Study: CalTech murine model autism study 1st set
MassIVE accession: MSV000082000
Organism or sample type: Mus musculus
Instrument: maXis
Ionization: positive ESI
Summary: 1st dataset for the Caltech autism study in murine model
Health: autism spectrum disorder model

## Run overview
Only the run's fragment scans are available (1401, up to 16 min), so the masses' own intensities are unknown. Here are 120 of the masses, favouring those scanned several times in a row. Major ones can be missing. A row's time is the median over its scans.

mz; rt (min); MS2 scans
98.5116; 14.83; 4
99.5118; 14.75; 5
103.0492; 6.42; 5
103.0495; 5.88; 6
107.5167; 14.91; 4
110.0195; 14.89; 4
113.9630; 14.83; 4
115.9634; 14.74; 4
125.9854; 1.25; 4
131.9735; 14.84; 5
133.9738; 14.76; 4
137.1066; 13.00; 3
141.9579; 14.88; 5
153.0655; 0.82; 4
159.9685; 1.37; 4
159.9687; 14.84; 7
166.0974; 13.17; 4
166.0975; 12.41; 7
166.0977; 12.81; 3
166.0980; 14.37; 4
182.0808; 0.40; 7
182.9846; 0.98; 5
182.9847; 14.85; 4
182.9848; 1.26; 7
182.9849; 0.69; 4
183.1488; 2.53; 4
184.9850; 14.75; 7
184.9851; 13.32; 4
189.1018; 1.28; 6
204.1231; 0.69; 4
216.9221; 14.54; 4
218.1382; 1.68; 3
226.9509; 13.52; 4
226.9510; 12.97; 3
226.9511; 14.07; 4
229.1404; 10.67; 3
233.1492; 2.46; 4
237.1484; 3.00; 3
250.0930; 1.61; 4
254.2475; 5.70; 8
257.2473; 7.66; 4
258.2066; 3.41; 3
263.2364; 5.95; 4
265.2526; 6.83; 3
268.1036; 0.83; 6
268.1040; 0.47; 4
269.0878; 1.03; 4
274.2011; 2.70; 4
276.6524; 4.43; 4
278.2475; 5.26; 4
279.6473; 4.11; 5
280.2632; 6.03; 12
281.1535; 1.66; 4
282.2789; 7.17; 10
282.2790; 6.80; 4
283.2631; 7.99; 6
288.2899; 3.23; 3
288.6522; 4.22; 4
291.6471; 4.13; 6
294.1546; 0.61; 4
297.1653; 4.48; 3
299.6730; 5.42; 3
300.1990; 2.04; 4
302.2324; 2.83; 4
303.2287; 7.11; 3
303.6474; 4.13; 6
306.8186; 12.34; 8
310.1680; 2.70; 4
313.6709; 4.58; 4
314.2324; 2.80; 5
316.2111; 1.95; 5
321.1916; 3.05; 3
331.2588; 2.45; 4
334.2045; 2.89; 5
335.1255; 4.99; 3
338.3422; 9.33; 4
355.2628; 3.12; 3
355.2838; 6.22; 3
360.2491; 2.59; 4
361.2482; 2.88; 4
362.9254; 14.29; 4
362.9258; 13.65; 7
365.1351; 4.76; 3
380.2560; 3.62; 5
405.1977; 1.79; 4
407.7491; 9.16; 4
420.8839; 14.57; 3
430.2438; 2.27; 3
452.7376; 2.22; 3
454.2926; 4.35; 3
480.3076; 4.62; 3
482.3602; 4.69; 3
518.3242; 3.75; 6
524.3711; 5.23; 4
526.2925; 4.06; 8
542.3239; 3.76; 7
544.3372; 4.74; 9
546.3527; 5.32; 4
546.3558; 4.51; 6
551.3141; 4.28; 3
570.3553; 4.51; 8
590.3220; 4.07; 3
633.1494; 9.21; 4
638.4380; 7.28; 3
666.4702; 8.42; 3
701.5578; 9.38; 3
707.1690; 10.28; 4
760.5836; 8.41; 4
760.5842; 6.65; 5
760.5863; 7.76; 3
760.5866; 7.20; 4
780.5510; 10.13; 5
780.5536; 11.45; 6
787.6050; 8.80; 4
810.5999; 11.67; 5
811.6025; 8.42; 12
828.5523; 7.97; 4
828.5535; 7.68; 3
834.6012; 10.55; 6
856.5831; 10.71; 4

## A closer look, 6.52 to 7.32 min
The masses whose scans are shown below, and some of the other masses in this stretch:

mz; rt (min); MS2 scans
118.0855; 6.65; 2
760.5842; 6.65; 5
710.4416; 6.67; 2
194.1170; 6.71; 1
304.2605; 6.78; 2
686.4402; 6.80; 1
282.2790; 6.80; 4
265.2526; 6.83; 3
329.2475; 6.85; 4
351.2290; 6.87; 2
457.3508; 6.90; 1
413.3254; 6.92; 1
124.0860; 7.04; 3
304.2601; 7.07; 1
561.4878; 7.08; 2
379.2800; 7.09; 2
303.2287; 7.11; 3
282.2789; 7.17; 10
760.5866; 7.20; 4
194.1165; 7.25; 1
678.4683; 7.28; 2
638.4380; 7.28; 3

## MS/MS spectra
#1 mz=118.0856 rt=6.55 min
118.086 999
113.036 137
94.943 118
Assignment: Ion formula probably C5H12NO2+. This scan alone may not settle the call.

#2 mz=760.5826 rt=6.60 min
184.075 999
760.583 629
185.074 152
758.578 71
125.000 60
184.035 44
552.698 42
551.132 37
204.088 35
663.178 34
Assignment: Probably PC 34:1, C42H82NO8P, as [M+H]+. Confidence 0.75.
Annotated peaks: m/z 125.000 C2H6O4P+ | m/z 184.035 C4H11NO5P+ | m/z 184.075 C12H10NO+ | m/z 760.583 C42H83NO8P+ precursor

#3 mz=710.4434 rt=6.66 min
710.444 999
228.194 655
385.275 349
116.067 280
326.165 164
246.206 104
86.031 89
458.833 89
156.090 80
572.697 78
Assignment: Formula: undetermined. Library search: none.

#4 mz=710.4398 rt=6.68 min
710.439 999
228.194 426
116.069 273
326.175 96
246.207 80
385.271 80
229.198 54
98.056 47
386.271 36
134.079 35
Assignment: A weak lead: PS O-32:6, C38H64NO9P, [M+H]+. This scan alone may not settle the call. Confidence 0.69.
Annotated peaks: m/z 116.069 C5H10NO2+ | m/z 228.194 C13H26NO2+ | m/z 326.175 C20H24NO3+ | m/z 710.439 C38H65NO9P+ precursor

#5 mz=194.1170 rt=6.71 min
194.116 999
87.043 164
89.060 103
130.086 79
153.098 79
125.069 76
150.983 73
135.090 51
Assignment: Likely formula C11H15NO2 ([M+H]+, ion C11H16NO2+). Confidence 0.87.
Annotated peaks: m/z 87.043 C4H7O2+ (C7H9N lost) | m/z 130.086 C6H12NO2+ (C5H4 lost) | m/z 194.116 C11H16NO2+ precursor

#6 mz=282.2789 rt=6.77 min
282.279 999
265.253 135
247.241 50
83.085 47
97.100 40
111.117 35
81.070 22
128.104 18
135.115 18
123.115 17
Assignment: A weak lead: FA 18:1 amide, C18H35NO, [M+H]+. Confidence 0.55.
Annotated peaks: m/z 81.070 C6H9+ | m/z 83.085 C6H11+ (C12H25NO lost) | m/z 97.100 C7H13+ (C11H23NO lost) | m/z 111.117 C8H15+ (C10H21NO lost) | m/z 135.115 C10H15+ | m/z 247.241 C18H31+ (H2O + NH3 lost) | m/z 265.253 C18H33O+ (NH3 lost) | m/z 282.279 C18H36NO+ precursor

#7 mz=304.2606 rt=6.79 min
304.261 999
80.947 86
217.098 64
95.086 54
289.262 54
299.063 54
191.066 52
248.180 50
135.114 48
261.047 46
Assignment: Appears at about the same time as scan 6, and together they fit one molecule, C18H35NO, as [M+H]+ there and [M+Na]+ here. So this ion is probably C18H35NNaO+.

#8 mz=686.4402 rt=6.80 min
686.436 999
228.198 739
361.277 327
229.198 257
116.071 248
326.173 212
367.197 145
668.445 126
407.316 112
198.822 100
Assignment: Low-mass fragments fit 116.071 C5H10NO2+. Formula: undetermined. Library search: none.

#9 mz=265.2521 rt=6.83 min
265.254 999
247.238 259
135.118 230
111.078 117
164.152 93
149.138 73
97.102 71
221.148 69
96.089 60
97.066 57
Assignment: Elutes with scan 6, and the two masses fit one molecule, C18H35NO, as [M+H]+ there and [M+H-NH3]+ here. That would make the ion C18H33O+.

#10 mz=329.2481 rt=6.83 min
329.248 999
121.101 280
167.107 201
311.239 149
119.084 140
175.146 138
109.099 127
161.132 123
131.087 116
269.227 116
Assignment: Ion formula C22H33O2+; adduct and structure open.

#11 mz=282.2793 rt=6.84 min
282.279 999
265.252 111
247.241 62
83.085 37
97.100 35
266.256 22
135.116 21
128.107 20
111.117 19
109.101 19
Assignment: A weak lead: FA 18:1 amide, C18H35NO, [M+H]+. Confidence 0.58.
Annotated peaks: m/z 83.085 C6H11+ (C12H25NO lost) | m/z 97.100 C7H13+ (C11H23NO lost) | m/z 109.101 C8H13+ (C10H23NO lost) | m/z 111.117 C8H15+ (C10H21NO lost) | m/z 128.107 C7H14NO+ (C11H22 lost) | m/z 135.116 C10H15+ | m/z 247.241 C18H31+ (H2O + NH3 lost) | m/z 265.252 C18H33O+ (NH3 lost) | m/z 282.279 C18H36NO+ precursor

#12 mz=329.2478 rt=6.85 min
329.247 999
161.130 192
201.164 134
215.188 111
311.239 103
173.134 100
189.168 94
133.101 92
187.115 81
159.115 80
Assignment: Ion formula C22H33O2+; adduct and structure open.

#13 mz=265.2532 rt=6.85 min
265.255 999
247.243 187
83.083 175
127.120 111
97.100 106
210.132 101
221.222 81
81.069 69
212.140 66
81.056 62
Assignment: Appears at about the same time as scan 6, and together they fit one molecule, C18H35NO, as [M+H]+ there and [M+H-NH3]+ here. Without that clue: Precursor loses H2O to 247.243. Low-mass fragments fit 97.100 C7H13+, 81.069 C6H9+. Formula: undetermined. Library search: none.

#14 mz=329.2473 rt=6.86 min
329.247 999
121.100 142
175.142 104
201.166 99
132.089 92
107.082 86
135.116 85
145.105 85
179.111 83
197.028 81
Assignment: Ion formula C22H33O2+; adduct and structure open.

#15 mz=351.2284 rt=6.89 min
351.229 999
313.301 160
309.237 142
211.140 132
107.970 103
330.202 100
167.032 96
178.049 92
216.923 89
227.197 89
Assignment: Ion formula C22H32NaO2+; adduct and structure open. Another ion of the same compound would help confirm this.

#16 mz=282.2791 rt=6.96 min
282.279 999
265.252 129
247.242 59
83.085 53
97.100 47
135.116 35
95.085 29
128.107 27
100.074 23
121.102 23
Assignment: A weak lead: FA 18:1 amide, C18H35NO, [M+H]+. Confidence 0.57.
Annotated peaks: m/z 83.085 C6H11+ (C12H25NO lost) | m/z 95.085 C7H11+ (C11H25NO lost) | m/z 97.100 C7H13+ (C11H23NO lost) | m/z 100.074 C5H10NO+ (C13H26 lost) | m/z 121.102 C9H13+ | m/z 128.107 C7H14NO+ (C11H22 lost) | m/z 135.116 C10H15+ | m/z 247.242 C18H31+ (H2O + NH3 lost) | m/z 265.252 C18H33O+ (NH3 lost) | m/z 282.279 C18H36NO+ precursor

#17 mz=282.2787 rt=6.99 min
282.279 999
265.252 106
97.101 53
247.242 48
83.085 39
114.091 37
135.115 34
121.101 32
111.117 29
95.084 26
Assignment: A weak lead: FA 18:1 amide, C18H35NO, [M+H]+. Confidence 0.57.
Annotated peaks: m/z 83.085 C6H11+ (C12H25NO lost) | m/z 97.101 C7H13+ (C11H23NO lost) | m/z 111.117 C8H15+ (C10H21NO lost) | m/z 114.091 C6H12NO+ (C12H24 lost) | m/z 121.101 C9H13+ | m/z 135.115 C10H15+ | m/z 247.242 C18H31+ (H2O + NH3 lost) | m/z 265.252 C18H33O+ (NH3 lost) | m/z 282.279 C18H36NO+ precursor

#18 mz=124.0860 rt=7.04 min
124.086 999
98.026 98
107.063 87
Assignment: Ion formula probably C6H10N3+. This scan alone may not settle the call.

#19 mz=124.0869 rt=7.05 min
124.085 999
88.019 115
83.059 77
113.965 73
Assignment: Ion formula probably C6H10N3+. This scan alone may not settle the call.

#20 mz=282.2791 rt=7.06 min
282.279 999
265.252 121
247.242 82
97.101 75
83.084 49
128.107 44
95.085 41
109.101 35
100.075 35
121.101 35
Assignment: Likely formula C18H35NO ([M+H]+, ion C18H36NO+). Confidence 0.84.
Annotated peaks: m/z 83.084 C6H11+ (C12H25NO lost) | m/z 95.085 C7H11+ (C11H25NO lost) | m/z 97.101 C7H13+ (C11H23NO lost) | m/z 100.075 C5H10NO+ (C13H26 lost) | m/z 109.101 C8H13+ (C10H23NO lost) | m/z 121.101 C9H13+ | m/z 128.107 C7H14NO+ (C11H22 lost) | m/z 247.242 C18H31+ (H2O + NH3 lost) | m/z 265.252 C18H33O+ (NH3 lost) | m/z 282.279 C18H36NO+ precursor

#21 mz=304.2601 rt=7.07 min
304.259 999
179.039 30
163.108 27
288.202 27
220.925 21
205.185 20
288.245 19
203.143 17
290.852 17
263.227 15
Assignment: Ion formula C18H35NNaO+; adduct and structure open. Another ion of the same compound would help confirm this.

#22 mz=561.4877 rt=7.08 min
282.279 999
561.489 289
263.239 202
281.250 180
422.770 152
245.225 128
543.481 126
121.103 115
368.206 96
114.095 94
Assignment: Ion formula probably C36H65O4+. Much of the strong signal is not assigned to this ion.

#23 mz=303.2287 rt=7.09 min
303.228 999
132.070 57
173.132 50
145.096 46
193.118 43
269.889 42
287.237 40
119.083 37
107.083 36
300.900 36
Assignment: Ion formula C18H32NaO2+; adduct and structure open. Another ion of the same compound would help confirm this.

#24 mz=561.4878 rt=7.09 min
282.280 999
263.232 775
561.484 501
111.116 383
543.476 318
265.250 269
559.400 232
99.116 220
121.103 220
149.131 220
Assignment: Ion formula probably C36H65O4+. Much of the strong signal is not assigned to this ion.

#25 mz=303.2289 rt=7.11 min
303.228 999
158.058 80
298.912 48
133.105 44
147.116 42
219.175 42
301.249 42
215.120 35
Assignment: Ion formula C18H32NaO2+; adduct and structure open. Another ion of the same compound would help confirm this.

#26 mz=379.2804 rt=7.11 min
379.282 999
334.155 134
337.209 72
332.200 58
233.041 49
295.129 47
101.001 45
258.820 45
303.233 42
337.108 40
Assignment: Ion formula C21H40NaO4+; adduct and structure open. Another ion of the same compound would help confirm this.

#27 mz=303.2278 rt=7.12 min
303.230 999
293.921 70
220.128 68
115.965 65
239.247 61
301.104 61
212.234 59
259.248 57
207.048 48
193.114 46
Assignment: Ion formula C18H32NaO2+; adduct and structure open. Another ion of the same compound would help confirm this.

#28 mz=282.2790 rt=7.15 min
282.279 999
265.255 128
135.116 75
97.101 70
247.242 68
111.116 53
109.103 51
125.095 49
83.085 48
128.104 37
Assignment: Ion formula C18H36NO+; adduct and structure open.

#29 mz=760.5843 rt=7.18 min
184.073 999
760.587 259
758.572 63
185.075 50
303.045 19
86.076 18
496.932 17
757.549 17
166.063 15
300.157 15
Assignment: [M+H]+ of PC 34:1, C42H82NO8P (rule-based lipid annotation).
Annotated peaks: m/z 184.073 C5H15NO4P+ | m/z 760.587 C42H83NO8P+ precursor

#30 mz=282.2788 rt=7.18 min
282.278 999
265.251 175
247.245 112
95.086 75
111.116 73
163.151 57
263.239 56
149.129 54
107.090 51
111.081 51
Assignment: Ion formula C18H36NO+; adduct and structure open.

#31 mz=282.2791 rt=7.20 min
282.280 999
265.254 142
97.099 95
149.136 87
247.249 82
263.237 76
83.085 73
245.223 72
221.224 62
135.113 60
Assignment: Low-mass fragments fit 83.085 C6H11+. Formula: undetermined. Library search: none.

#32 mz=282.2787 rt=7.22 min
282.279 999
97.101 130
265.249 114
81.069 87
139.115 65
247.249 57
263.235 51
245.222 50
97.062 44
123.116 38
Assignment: Ion formula C18H36NO+; adduct and structure open.

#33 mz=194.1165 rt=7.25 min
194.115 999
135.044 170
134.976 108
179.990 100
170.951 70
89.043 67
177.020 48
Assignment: Ion formula probably C11H16NO2+.

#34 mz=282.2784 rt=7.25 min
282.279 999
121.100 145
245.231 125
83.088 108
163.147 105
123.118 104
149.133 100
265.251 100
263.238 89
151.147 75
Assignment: Ion formula C18H36NO+; adduct and structure open.

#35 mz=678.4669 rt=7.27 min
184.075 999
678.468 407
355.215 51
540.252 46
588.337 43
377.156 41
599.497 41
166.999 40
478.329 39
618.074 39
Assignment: Likely formula C35H68NO9P ([M+H]+, ion C35H69NO9P+). Confidence 0.74. Likely class: Glycerophospholipids. This scan alone may not settle the call.

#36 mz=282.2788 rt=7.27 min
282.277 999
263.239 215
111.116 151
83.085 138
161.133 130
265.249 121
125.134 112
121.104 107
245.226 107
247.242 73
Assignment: Ion formula probably C18H36NO+.

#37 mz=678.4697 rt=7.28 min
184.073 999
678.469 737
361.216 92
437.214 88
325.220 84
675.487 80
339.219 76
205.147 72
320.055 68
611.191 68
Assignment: Ion formula probably C35H69NO9P+. Confidence 0.69. Likely class: Glycerophospholipids.
Annotated peaks: m/z 184.073 C5H15NO4P+ | m/z 361.216 C25H29O2+ | m/z 678.469 C35H69NO9P+ precursor

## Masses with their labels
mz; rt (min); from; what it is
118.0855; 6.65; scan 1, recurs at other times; tentatively C5H12NO2+ (perhaps background, or a peak's tail)
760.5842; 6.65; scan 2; likely PC 34:1, C42H82NO8P [M+H]+
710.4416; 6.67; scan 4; tentatively PS O-32:6, C38H64NO9P [M+H]+
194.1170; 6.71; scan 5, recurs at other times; probably C11H15NO2 [M+H]+ (perhaps background, or a peak's tail)
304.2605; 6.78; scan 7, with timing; probably [M+Na]+ of the molecule that gives 282.2790 (tentatively FA 18:1 amide), usually a lab contaminant
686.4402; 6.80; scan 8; unassigned
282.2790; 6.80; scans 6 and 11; tentatively FA 18:1 amide, C18H35NO [M+H]+, usually a lab contaminant
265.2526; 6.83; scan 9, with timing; probably [M+H-NH3]+ of the molecule that gives 282.2790 (tentatively FA 18:1 amide), usually a lab contaminant
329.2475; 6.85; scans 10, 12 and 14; probably C22H33O2+
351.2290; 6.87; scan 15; probably C22H32NaO2+
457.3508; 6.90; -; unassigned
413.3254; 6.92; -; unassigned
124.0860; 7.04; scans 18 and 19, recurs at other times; tentatively C6H10N3+ (perhaps background, or a peak's tail)
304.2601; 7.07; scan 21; probably C18H35NNaO+
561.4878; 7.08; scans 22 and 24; tentatively C36H65O4+ (the spectrum may be mixed)
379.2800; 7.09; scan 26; probably C21H40NaO4+
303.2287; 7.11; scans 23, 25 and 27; probably C18H32NaO2+
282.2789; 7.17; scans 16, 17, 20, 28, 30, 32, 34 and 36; tentatively FA 18:1 amide, C18H35NO [M+H]+, usually a lab contaminant
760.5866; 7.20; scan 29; PC 34:1, C42H82NO8P [M+H]+
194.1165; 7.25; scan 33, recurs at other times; tentatively C11H16NO2+ (perhaps background, or a peak's tail)
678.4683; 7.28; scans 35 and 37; probably C35H68NO9P [M+H]+
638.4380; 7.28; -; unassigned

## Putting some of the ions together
- At 6.80 min, 3 masses probably come from one molecule, tentatively FA 18:1 amide (C18H35NO), usually a lab contaminant: 282.2790 [M+H]+, 304.2605 [M+Na]+ and 265.2526 [M+H-NH3]+.